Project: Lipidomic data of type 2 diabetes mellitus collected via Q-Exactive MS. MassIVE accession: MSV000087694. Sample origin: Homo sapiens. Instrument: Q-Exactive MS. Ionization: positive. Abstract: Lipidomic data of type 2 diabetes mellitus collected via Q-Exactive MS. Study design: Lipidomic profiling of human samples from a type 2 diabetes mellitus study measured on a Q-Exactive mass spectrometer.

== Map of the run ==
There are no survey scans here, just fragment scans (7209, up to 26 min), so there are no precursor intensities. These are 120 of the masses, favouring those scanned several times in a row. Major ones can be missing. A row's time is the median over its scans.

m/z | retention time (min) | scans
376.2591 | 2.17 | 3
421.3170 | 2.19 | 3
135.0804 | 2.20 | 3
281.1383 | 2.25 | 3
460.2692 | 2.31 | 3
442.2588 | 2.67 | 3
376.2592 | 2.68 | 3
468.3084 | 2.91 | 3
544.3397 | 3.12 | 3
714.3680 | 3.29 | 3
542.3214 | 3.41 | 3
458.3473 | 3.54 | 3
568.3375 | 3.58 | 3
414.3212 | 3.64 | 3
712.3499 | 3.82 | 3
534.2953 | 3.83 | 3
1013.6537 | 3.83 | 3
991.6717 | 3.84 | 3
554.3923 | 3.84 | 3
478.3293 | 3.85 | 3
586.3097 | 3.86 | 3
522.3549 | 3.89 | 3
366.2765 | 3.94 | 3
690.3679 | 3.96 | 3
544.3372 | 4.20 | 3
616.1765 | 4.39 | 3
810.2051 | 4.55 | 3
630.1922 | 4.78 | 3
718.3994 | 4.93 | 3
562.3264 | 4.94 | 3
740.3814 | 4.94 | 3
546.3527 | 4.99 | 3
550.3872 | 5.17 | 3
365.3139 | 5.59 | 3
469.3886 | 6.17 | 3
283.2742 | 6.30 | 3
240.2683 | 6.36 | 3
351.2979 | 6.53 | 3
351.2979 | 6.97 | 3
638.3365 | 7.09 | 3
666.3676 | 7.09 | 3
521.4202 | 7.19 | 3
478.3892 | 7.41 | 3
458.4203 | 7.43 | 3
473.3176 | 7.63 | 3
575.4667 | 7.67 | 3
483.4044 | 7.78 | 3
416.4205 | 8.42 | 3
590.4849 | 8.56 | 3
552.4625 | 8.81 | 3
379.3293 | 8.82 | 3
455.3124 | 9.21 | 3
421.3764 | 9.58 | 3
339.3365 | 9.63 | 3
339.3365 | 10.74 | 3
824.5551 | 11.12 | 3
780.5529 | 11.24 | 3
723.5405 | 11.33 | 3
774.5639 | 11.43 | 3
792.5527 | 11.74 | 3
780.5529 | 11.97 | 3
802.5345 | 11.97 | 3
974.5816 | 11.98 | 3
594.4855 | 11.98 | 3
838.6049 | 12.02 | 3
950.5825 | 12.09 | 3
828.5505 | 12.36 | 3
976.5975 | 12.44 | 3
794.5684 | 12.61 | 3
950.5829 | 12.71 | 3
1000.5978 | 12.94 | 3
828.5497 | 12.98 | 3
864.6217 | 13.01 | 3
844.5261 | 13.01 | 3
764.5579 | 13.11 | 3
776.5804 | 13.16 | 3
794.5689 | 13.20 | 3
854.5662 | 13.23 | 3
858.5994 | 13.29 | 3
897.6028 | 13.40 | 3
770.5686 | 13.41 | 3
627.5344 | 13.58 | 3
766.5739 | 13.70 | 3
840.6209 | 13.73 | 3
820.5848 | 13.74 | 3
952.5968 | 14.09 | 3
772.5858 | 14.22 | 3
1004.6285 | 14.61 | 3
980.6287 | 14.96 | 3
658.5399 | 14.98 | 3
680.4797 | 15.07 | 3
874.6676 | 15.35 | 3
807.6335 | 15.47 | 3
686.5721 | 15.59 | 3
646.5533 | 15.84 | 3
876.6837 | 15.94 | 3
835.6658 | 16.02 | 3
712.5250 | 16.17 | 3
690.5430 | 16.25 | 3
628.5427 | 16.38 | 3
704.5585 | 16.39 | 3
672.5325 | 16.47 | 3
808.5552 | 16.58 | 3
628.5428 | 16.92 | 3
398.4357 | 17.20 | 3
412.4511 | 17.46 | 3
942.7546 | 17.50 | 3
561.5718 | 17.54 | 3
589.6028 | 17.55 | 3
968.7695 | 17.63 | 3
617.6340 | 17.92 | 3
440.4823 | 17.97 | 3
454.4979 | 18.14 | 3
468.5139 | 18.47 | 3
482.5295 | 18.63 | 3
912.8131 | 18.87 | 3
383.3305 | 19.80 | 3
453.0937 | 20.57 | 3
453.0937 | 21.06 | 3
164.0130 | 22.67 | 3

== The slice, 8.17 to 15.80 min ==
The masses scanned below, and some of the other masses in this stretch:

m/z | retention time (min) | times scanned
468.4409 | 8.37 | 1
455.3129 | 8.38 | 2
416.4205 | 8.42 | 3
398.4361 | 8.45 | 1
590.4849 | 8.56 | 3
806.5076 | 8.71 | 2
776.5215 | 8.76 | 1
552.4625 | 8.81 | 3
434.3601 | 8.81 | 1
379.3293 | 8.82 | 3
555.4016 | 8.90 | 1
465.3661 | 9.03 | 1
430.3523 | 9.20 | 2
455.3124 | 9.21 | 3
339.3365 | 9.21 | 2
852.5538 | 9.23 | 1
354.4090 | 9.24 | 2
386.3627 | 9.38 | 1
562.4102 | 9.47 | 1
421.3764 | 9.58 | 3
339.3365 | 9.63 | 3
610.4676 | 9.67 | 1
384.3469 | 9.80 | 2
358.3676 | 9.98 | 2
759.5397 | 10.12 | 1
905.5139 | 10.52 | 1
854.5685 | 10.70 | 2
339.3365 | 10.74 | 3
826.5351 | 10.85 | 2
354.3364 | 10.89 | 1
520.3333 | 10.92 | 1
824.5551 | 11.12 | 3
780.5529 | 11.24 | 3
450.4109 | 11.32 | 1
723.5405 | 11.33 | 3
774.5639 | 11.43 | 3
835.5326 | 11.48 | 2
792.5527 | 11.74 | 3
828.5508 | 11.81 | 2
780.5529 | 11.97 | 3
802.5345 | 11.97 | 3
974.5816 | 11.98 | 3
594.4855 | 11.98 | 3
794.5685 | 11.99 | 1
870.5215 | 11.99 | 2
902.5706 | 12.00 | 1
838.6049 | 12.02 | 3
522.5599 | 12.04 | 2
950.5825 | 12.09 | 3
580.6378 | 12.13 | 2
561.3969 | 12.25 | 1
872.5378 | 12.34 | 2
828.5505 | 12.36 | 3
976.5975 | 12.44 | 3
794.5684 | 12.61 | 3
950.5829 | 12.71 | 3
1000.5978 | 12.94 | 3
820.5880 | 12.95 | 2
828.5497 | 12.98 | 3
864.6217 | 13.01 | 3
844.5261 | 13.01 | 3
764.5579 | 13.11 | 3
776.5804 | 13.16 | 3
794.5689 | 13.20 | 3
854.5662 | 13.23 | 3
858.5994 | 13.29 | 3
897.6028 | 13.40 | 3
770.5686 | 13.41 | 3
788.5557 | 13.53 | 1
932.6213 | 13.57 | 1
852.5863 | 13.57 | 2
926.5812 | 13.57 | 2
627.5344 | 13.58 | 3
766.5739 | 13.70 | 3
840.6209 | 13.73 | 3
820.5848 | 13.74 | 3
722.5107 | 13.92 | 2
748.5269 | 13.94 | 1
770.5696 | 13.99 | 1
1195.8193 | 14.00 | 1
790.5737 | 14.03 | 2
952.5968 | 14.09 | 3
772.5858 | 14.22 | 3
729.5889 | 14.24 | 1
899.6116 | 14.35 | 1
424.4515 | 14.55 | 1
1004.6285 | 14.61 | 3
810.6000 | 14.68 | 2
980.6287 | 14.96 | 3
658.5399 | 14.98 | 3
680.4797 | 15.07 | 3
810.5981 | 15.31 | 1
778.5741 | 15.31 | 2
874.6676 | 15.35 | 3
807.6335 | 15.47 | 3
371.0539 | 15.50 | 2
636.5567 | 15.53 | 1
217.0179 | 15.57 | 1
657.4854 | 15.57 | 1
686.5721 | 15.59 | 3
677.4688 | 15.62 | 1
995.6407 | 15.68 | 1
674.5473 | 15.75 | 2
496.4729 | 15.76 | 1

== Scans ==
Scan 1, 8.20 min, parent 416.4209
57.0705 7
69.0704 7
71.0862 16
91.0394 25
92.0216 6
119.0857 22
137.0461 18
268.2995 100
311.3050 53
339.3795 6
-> By mass alone: 137.0461 C5H5N4O+, 119.0857 C9H11+, 91.0394 C3H7O3+, 69.0704 C5H9+, 57.0705 C4H9+.

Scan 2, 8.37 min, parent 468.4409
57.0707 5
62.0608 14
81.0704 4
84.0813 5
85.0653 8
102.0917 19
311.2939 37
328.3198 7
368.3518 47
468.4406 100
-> The ion is C29H58NO3+.

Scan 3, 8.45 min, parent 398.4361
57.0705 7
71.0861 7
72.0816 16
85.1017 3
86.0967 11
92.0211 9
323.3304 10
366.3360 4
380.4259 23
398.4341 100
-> Neutral losses: H2O to 380.4259. By mass alone: 86.0967 C5H12N+, 85.1017 C6H13+, 71.0861 C5H11+, 57.0705 C4H9+. Commonly read as 86.0967 (leucine or isoleucine immonium), though other structures fit.

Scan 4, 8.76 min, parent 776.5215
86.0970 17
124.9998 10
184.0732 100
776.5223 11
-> Lipid: PC 36:7 (C44H74NO8P, [M+H]+).
Peak assignments: 86.0970 = C5H12N+; 124.9998 = C2H6O4P+; 184.0732 = C5H15NO4P+; 776.5223 = C44H75NO8P+ (precursor)

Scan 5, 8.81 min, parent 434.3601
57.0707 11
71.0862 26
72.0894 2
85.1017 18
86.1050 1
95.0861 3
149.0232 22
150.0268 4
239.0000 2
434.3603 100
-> C25H49NNaO3+; most likely C25H49NO3 as [M+Na]+. No structure assigned. This ion alone may not settle the call. (p = 0.93).
Peak assignments: 57.0707 = C4H9+; 71.0862 = C5H11+; 85.1017 = C6H13+; 95.0861 = C7H11+; 434.3603 = C25H49NNaO3+ (precursor)

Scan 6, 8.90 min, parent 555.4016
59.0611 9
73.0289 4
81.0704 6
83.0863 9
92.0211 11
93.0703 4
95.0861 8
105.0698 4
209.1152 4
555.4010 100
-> By mass alone: 105.0698 C8H9+, 95.0861 C7H11+, 93.0703 C7H9+, 81.0704 C6H9+, 73.0289 C3H5O2+.

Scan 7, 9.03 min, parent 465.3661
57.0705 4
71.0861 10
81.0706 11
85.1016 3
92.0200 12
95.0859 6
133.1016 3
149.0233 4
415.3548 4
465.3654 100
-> By mass alone: 149.0233 C8H5O3+, 133.1016 C10H13+, 95.0859 C7H11+, 85.1016 C6H13+, 81.0706 C6H9+, 71.0861 C5H11+, 57.0705 C4H9+. Commonly read as 149.0233 (phthalate), though other structures fit.

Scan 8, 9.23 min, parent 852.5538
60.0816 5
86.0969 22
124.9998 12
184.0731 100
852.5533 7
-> Level 3: PC 42:11 | C50H78NO8P | [M+H]+.
Peak assignments: 60.0816 = C3H10N+; 86.0969 = C5H12N+; 124.9998 = C2H6O4P+; 184.0731 = C5H15NO4P+; 852.5533 = C50H79NO8P+ (precursor)

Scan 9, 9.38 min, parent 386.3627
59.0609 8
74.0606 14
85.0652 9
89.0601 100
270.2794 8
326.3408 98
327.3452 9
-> The ion is C23H48NO3+. This ion alone may not settle the call. (p = 0.94).
Peak assignments: 74.0606 = C3H8NO+; 85.0652 = C5H9O+; 270.2794 = C17H36NO+

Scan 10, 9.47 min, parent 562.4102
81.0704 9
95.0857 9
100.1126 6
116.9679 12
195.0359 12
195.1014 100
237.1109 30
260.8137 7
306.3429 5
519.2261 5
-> By mass alone: 100.1126 C6H14N+, 95.0857 C7H11+, 81.0704 C6H9+.

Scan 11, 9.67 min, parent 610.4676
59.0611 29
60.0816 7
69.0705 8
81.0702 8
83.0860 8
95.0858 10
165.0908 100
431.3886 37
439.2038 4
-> C35H64NO7+; most likely C35H60O7 as [M+NH4]+. No structure assigned. (p = 0.80).
Peak assignments: 69.0705 = C5H9+; 81.0702 = C6H9+; 83.0860 = C6H11+; 95.0858 = C7H11+; 165.0908 = C10H13O2+; 431.3886 = C29H51O2+
Chance of each structure for C35H60O7 [M+NH4]+: Cc1c(C)c2c(c(C)c1OC1OC(CO)C(O)C(O)C1O)CCC(C)(CCCC(C)CCCC(C)CCCC(C)C)O2 (0.39); Cc1c(C)c2c(c(C)c1OC1OC(C(O)CO)C(O)C1O)CCC(C)(CCCC(C)CCCC(C)CCCC(C)C)O2 (0.10); Cc1c(C)c2c(c(C)c1OC(=O)OCC(CO)(CO)CO)CCC(C)(CCCC(C)CCCC(C)CCCC(C)C)O2 (0.10); Cc1c(C)c2c(c(C)c1OC(=O)OCC(O)C(C)(O)CO)CCC(C)(CCCC(C)CCCC(C)CCCC(C)C)O2 (0.05); CCCCCCCCCCCCCCCCC1(C)CCc2c(C)c(OC3OC(CO)C(O)C(O)C3O)c(C)c(C)c2O1 (0.04); something else (0.32)

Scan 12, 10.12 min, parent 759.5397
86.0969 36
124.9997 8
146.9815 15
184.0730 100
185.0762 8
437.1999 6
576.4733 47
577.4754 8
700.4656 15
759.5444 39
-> Ion formula probably C42H77N2NaO6P+. (p = 0.77).
Peak assignments: 86.0969 = C5H12N+; 759.5444 = C42H77N2NaO6P+ (precursor)

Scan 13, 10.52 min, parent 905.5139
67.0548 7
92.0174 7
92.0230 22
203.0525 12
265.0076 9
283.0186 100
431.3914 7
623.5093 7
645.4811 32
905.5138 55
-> The ion is C47H79NaO13P+.

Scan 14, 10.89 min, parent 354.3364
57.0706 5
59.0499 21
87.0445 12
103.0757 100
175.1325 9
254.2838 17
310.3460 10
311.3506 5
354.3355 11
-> Ion formula probably C22H44NO2+. (p = 0.78).
Peak assignments: 57.0706 = C4H9+; 59.0499 = C3H7O+; 87.0445 = C4H7O2+; 103.0757 = C5H11O2+; 354.3355 = C22H44NO2+ (precursor)

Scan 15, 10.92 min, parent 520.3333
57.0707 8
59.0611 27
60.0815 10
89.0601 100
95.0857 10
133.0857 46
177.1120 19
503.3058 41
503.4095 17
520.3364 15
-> [M+NH4]+ of C22H46O12, probably undecaethylene glycol, OCCOCCOCCOCCOCCOCCOCCOCCOCCOCCOCCO. (p = 0.81).
Peak assignments: 57.0707 = C4H9+; 89.0601 = C4H9O2+; 95.0857 = C7H11+; 133.0857 = C6H13O3+; 177.1120 = C8H17O4+; 520.3364 = C22H50NO12+ (precursor)
Chance of each structure for C22H46O12 [M+NH4]+: undecaethylene glycol, OCCOCCOCCOCCOCCOCCOCCOCCOCCOCCOCCO (0.81); something else (0.19)

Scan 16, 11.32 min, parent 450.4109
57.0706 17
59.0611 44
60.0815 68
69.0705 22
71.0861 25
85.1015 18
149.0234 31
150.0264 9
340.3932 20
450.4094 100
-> By mass alone: 149.0234 C8H5O3+, 85.1015 C6H13+, 71.0861 C5H11+, 69.0705 C5H9+. Commonly read as 149.0234 (phthalate), though other structures fit.

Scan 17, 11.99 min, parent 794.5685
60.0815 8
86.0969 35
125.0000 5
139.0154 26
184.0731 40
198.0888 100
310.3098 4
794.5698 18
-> C45H81NO8P+; most likely C45H80NO8P as [M+H]+. No structure assigned. (p = 0.98). Likely class: Glycerophospholipids.
Peak assignments: 60.0815 = C3H10N+; 86.0969 = C5H12N+; 125.0000 = C2H6O4P+; 139.0154 = C3H8O4P+; 184.0731 = C5H15NO4P+; 198.0888 = C6H17NO4P+; 794.5698 = C45H81NO8P+ (precursor)

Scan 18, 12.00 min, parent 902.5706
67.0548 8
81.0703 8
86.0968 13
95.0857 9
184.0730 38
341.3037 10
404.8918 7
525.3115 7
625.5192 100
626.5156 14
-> The ion is C47H85NO13P+. (p = 0.92).
Peak assignments: 67.0548 = C5H7+; 81.0703 = C6H9+; 95.0857 = C7H11+; 184.0730 = C5H15NO4P+; 626.5156 = C40H68NO4+

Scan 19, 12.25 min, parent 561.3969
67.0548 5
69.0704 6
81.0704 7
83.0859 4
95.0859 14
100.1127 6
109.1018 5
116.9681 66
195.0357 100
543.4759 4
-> By mass alone: 100.1127 C6H14N+, 95.0859 C7H11+, 81.0704 C6H9+, 69.0704 C5H9+, 67.0548 C5H7+.

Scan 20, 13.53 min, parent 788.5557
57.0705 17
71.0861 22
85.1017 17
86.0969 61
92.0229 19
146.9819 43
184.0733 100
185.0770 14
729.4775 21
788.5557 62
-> The ion is C44H80NNaO7P+. (p = 0.91). Likely class: Glycerophospholipids.
Peak assignments: 57.0705 = C4H9+; 71.0861 = C5H11+; 85.1017 = C6H13+; 86.0969 = C5H12N+; 146.9819 = C2H5NaO4P+; 788.5557 = C44H80NNaO7P+ (precursor)

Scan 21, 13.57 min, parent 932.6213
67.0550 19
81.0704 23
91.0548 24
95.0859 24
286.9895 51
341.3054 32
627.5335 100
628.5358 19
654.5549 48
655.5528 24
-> By mass alone: 95.0859 C7H11+, 91.0548 C7H7+, 81.0704 C6H9+. Commonly read as 91.0548 (benzyl or tropylium), though other structures fit.

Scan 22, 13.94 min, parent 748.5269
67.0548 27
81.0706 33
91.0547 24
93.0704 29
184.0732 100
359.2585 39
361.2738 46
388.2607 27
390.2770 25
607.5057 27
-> The ion is C43H75NO7P+. (p = 0.99).
Peak assignments: 67.0548 = C5H7+; 81.0706 = C6H9+; 91.0547 = C7H7+; 93.0704 = C7H9+; 184.0732 = C5H15NO4P+; 359.2585 = C23H35O3+; 361.2738 = C23H37O3+; 390.2770 = C20H41NO4P+

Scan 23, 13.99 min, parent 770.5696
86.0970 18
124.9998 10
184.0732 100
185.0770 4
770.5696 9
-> C43H81NO8P+; most likely C43H80NO8P as [M+H]+. No structure assigned. (p = 0.98). Likely class: Glycerophospholipids.
Peak assignments: 86.0970 = C5H12N+; 124.9998 = C2H6O4P+; 184.0732 = C5H15NO4P+; 770.5696 = C43H81NO8P+ (precursor)

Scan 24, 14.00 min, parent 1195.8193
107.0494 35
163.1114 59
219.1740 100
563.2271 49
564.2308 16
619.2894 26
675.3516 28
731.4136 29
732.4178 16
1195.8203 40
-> By mass alone: 107.0494 C7H7O+.

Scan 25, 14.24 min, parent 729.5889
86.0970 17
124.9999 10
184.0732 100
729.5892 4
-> Lipid: SM 36:2;O2 (C41H81N2O6P, [M+H]+).
Peak assignments: 86.0970 = C5H12N+; 124.9999 = C2H6O4P+; 184.0732 = C5H15NO4P+; 729.5892 = C41H82N2O6P+ (precursor)

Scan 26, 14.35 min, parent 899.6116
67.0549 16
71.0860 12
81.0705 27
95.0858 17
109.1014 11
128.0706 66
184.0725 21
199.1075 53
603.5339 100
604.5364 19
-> By mass alone: 128.0706 C6H10NO2+, 109.1014 C8H13+, 95.0858 C7H11+, 81.0705 C6H9+, 71.0860 C5H11+, 67.0549 C5H7+.

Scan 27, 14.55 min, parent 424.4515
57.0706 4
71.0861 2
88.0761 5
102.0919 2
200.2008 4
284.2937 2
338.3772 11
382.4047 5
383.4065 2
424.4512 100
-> C28H58NO+; most likely C28H57NO as [M+H]+. No structure assigned. A better scan would help confirm this. (p = 0.78).
Peak assignments: 57.0706 = C4H9+; 71.0861 = C5H11+; 88.0761 = C4H10NO+; 102.0919 = C5H12NO+; 200.2008 = C12H26NO+; 382.4047 = C25H52NO+ (loss of C3H6); 424.4512 = C28H58NO+ (precursor)
Chance of each structure for C28H57NO [M+H]+: N-decyloctadecanamide, CCCCCCCCCCCCCCCCCC(=O)NCCCCCCCCCC (0.15); N-hexadecyldodecanamide, CCCCCCCCCCCCCCCCNC(=O)CCCCCCCCCCC (0.08); N-decyl-16-methylheptadecanamide, CCCCCCCCCCNC(=O)CCCCCCCCCCCCCCC(C)C (0.04); N-dodecylhexadecanamide, CCCCCCCCCCCCCCCC(=O)NCCCCCCCCCCCC (0.04); something else (0.69)

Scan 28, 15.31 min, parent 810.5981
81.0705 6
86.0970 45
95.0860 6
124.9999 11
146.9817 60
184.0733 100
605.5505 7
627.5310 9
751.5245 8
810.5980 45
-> C46H85NO8P+; most likely C46H84NO8P as [M+H]+. No structure assigned. A better scan would help confirm this. (p = 0.87).
Peak assignments: 81.0705 = C6H9+; 86.0970 = C5H12N+; 95.0860 = C7H11+; 124.9999 = C2H6O4P+; 184.0733 = C5H15NO4P+; 605.5505 = C39H73O4+; 810.5980 = C46H85NO8P+ (precursor)

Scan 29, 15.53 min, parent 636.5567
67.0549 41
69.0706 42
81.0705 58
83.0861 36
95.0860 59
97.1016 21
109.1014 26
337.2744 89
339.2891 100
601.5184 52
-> Lipid: DG 18:1_18:2 (C39H70O5, [M+NH4]+).
Peak assignments: 67.0549 = C5H7+; 69.0706 = C5H9+; 81.0705 = C6H9+; 83.0861 = C6H11+; 95.0860 = C7H11+; 97.1016 = C7H13+; 109.1014 = C8H13+; 337.2744 = C21H37O3+

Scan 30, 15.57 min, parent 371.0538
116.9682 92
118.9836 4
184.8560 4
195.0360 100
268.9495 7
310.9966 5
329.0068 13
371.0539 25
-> Reads as metal adduct ion. (p = 0.78)

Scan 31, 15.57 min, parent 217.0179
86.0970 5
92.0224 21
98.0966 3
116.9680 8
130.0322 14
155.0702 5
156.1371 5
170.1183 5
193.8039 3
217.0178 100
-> Unassigned.

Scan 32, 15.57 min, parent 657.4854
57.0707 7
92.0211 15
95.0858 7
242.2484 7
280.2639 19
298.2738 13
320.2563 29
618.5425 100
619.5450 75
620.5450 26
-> Appears at about the same time as scan 29, and together they fit one molecule, C39H70O5, as [M+NH4]+ there and [M+K]+ here. That would make the ion C39H70KO5+.

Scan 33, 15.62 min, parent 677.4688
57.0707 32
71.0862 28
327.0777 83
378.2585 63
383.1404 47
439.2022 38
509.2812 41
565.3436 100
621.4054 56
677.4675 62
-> By mass alone: 71.0862 C5H11+.

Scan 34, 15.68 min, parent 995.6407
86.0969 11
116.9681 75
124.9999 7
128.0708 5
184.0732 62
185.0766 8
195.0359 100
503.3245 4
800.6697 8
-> By mass alone: 128.0708 C6H10NO2+, 86.0969 C5H12N+.

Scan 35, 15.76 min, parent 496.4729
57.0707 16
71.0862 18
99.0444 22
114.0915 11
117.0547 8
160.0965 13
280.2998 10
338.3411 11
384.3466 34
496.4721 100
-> By mass alone: 117.0547 C5H9O3+, 114.0915 C6H12NO+, 99.0444 C5H7O2+, 71.0862 C5H11+.

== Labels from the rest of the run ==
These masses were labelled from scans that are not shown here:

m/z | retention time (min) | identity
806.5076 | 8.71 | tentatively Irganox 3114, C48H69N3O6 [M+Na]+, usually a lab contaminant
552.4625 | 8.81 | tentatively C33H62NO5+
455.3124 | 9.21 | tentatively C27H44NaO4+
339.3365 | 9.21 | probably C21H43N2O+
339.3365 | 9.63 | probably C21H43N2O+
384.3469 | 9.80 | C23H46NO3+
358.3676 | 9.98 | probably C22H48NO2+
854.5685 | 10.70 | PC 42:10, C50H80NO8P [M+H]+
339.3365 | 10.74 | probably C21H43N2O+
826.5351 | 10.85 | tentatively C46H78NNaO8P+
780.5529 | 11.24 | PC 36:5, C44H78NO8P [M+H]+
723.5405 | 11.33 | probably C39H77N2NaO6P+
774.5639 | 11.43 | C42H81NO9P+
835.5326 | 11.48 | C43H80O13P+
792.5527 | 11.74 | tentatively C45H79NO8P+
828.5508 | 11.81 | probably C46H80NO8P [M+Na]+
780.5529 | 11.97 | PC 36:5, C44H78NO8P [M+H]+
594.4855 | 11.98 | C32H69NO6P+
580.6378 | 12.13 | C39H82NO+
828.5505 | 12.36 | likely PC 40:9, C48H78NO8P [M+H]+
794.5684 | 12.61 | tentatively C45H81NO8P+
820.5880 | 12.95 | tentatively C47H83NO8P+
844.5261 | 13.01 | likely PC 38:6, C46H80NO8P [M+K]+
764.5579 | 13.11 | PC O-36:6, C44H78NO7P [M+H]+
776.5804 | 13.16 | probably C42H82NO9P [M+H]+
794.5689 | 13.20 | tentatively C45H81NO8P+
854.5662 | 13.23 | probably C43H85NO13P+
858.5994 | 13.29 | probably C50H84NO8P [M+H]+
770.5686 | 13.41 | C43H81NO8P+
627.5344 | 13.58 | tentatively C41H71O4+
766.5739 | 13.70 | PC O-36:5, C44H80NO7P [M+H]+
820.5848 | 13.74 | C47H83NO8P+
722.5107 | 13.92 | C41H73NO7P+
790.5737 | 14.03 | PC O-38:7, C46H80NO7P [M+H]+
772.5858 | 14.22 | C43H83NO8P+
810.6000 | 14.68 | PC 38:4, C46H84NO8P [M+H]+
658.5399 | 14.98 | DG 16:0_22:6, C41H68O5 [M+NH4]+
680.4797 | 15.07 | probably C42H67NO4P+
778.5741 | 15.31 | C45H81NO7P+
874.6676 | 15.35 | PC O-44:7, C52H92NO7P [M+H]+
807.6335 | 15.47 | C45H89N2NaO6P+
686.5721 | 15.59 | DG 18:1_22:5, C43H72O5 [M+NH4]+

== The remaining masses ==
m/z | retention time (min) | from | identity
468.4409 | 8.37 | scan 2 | probably C29H58NO3+
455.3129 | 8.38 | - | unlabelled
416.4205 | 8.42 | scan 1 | unlabelled
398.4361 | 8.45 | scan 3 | unlabelled
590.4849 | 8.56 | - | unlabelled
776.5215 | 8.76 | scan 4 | PC 36:7, C44H74NO8P [M+H]+
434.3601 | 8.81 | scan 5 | probably C25H49NO3 [M+Na]+
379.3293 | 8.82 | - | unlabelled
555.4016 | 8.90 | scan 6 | unlabelled
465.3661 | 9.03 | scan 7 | unlabelled
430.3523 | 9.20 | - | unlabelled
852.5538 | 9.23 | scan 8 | PC 42:11, C50H78NO8P [M+H]+
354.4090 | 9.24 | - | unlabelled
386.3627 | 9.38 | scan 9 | probably C23H48NO3+
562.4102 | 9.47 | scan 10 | unlabelled
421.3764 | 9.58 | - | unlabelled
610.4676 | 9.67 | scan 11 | probably C35H60O7 [M+NH4]+
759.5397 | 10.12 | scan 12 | tentatively C42H77N2NaO6P+
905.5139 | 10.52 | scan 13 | probably C47H79NaO13P+
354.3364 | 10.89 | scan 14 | tentatively C22H44NO2+
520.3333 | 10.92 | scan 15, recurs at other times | likely undecaethylene glycol, C22H46O12 [M+NH4]+, usually a lab contaminant (perhaps background, or a peak's tail)
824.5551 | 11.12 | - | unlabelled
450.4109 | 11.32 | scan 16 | unlabelled
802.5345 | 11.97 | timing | probably [M+Na]+ of the molecule that gives 780.5529 (PC 36:5)
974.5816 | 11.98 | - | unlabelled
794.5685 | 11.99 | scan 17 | probably C45H80NO8P [M+H]+
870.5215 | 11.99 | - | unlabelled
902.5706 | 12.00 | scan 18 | C47H85NO13P+
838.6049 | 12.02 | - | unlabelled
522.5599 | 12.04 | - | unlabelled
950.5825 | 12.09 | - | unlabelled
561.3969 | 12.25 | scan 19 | unlabelled
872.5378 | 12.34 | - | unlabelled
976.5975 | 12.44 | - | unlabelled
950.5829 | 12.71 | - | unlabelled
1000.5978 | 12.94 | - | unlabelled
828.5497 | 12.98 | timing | probably [M+Na]+ of the molecule that gives 844.5261 (likely PC 38:6)
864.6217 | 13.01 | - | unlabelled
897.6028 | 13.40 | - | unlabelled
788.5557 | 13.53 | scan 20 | C44H80NNaO7P+
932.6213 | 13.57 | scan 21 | unlabelled
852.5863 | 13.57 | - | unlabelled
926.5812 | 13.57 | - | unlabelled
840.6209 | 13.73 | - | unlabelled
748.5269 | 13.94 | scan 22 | C43H75NO7P+
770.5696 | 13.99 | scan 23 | probably C43H80NO8P [M+H]+
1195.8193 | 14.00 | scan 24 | unlabelled
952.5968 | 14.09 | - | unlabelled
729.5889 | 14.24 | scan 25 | SM 36:2;O2, C41H81N2O6P [M+H]+
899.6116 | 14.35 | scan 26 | unlabelled
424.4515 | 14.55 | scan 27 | probably C28H57NO [M+H]+
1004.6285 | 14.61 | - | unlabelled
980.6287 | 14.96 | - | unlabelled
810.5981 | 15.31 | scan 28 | probably C46H84NO8P [M+H]+
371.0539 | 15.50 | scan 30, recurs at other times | probably a metal adduct ion (perhaps background, or a peak's tail)
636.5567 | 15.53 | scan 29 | DG 18:1_18:2, C39H70O5 [M+NH4]+
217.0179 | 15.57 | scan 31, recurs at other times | unlabelled (perhaps background, or a peak's tail)
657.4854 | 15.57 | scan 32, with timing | probably [M+K]+ of the molecule that gives 636.5567 (DG 18:1_18:2)
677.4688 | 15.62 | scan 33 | unlabelled
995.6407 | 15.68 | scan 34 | unlabelled
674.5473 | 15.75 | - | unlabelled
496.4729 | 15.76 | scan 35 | unlabelled

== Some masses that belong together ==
- At 11.97 min, 2 masses probably come from one molecule, PC 36:5 (C44H78NO8P): 780.5529 [M+H]+ and 802.5345 [M+Na]+.
- At 13.01 min, 2 masses probably come from one molecule, likely PC 38:6 (C46H80NO8P): 844.5261 [M+K]+ and 828.5497 [M+Na]+.
- At 15.53 min, 2 masses probably come from one molecule, DG 18:1_18:2 (C39H70O5): 636.5567 [M+NH4]+ and 657.4854 [M+K]+.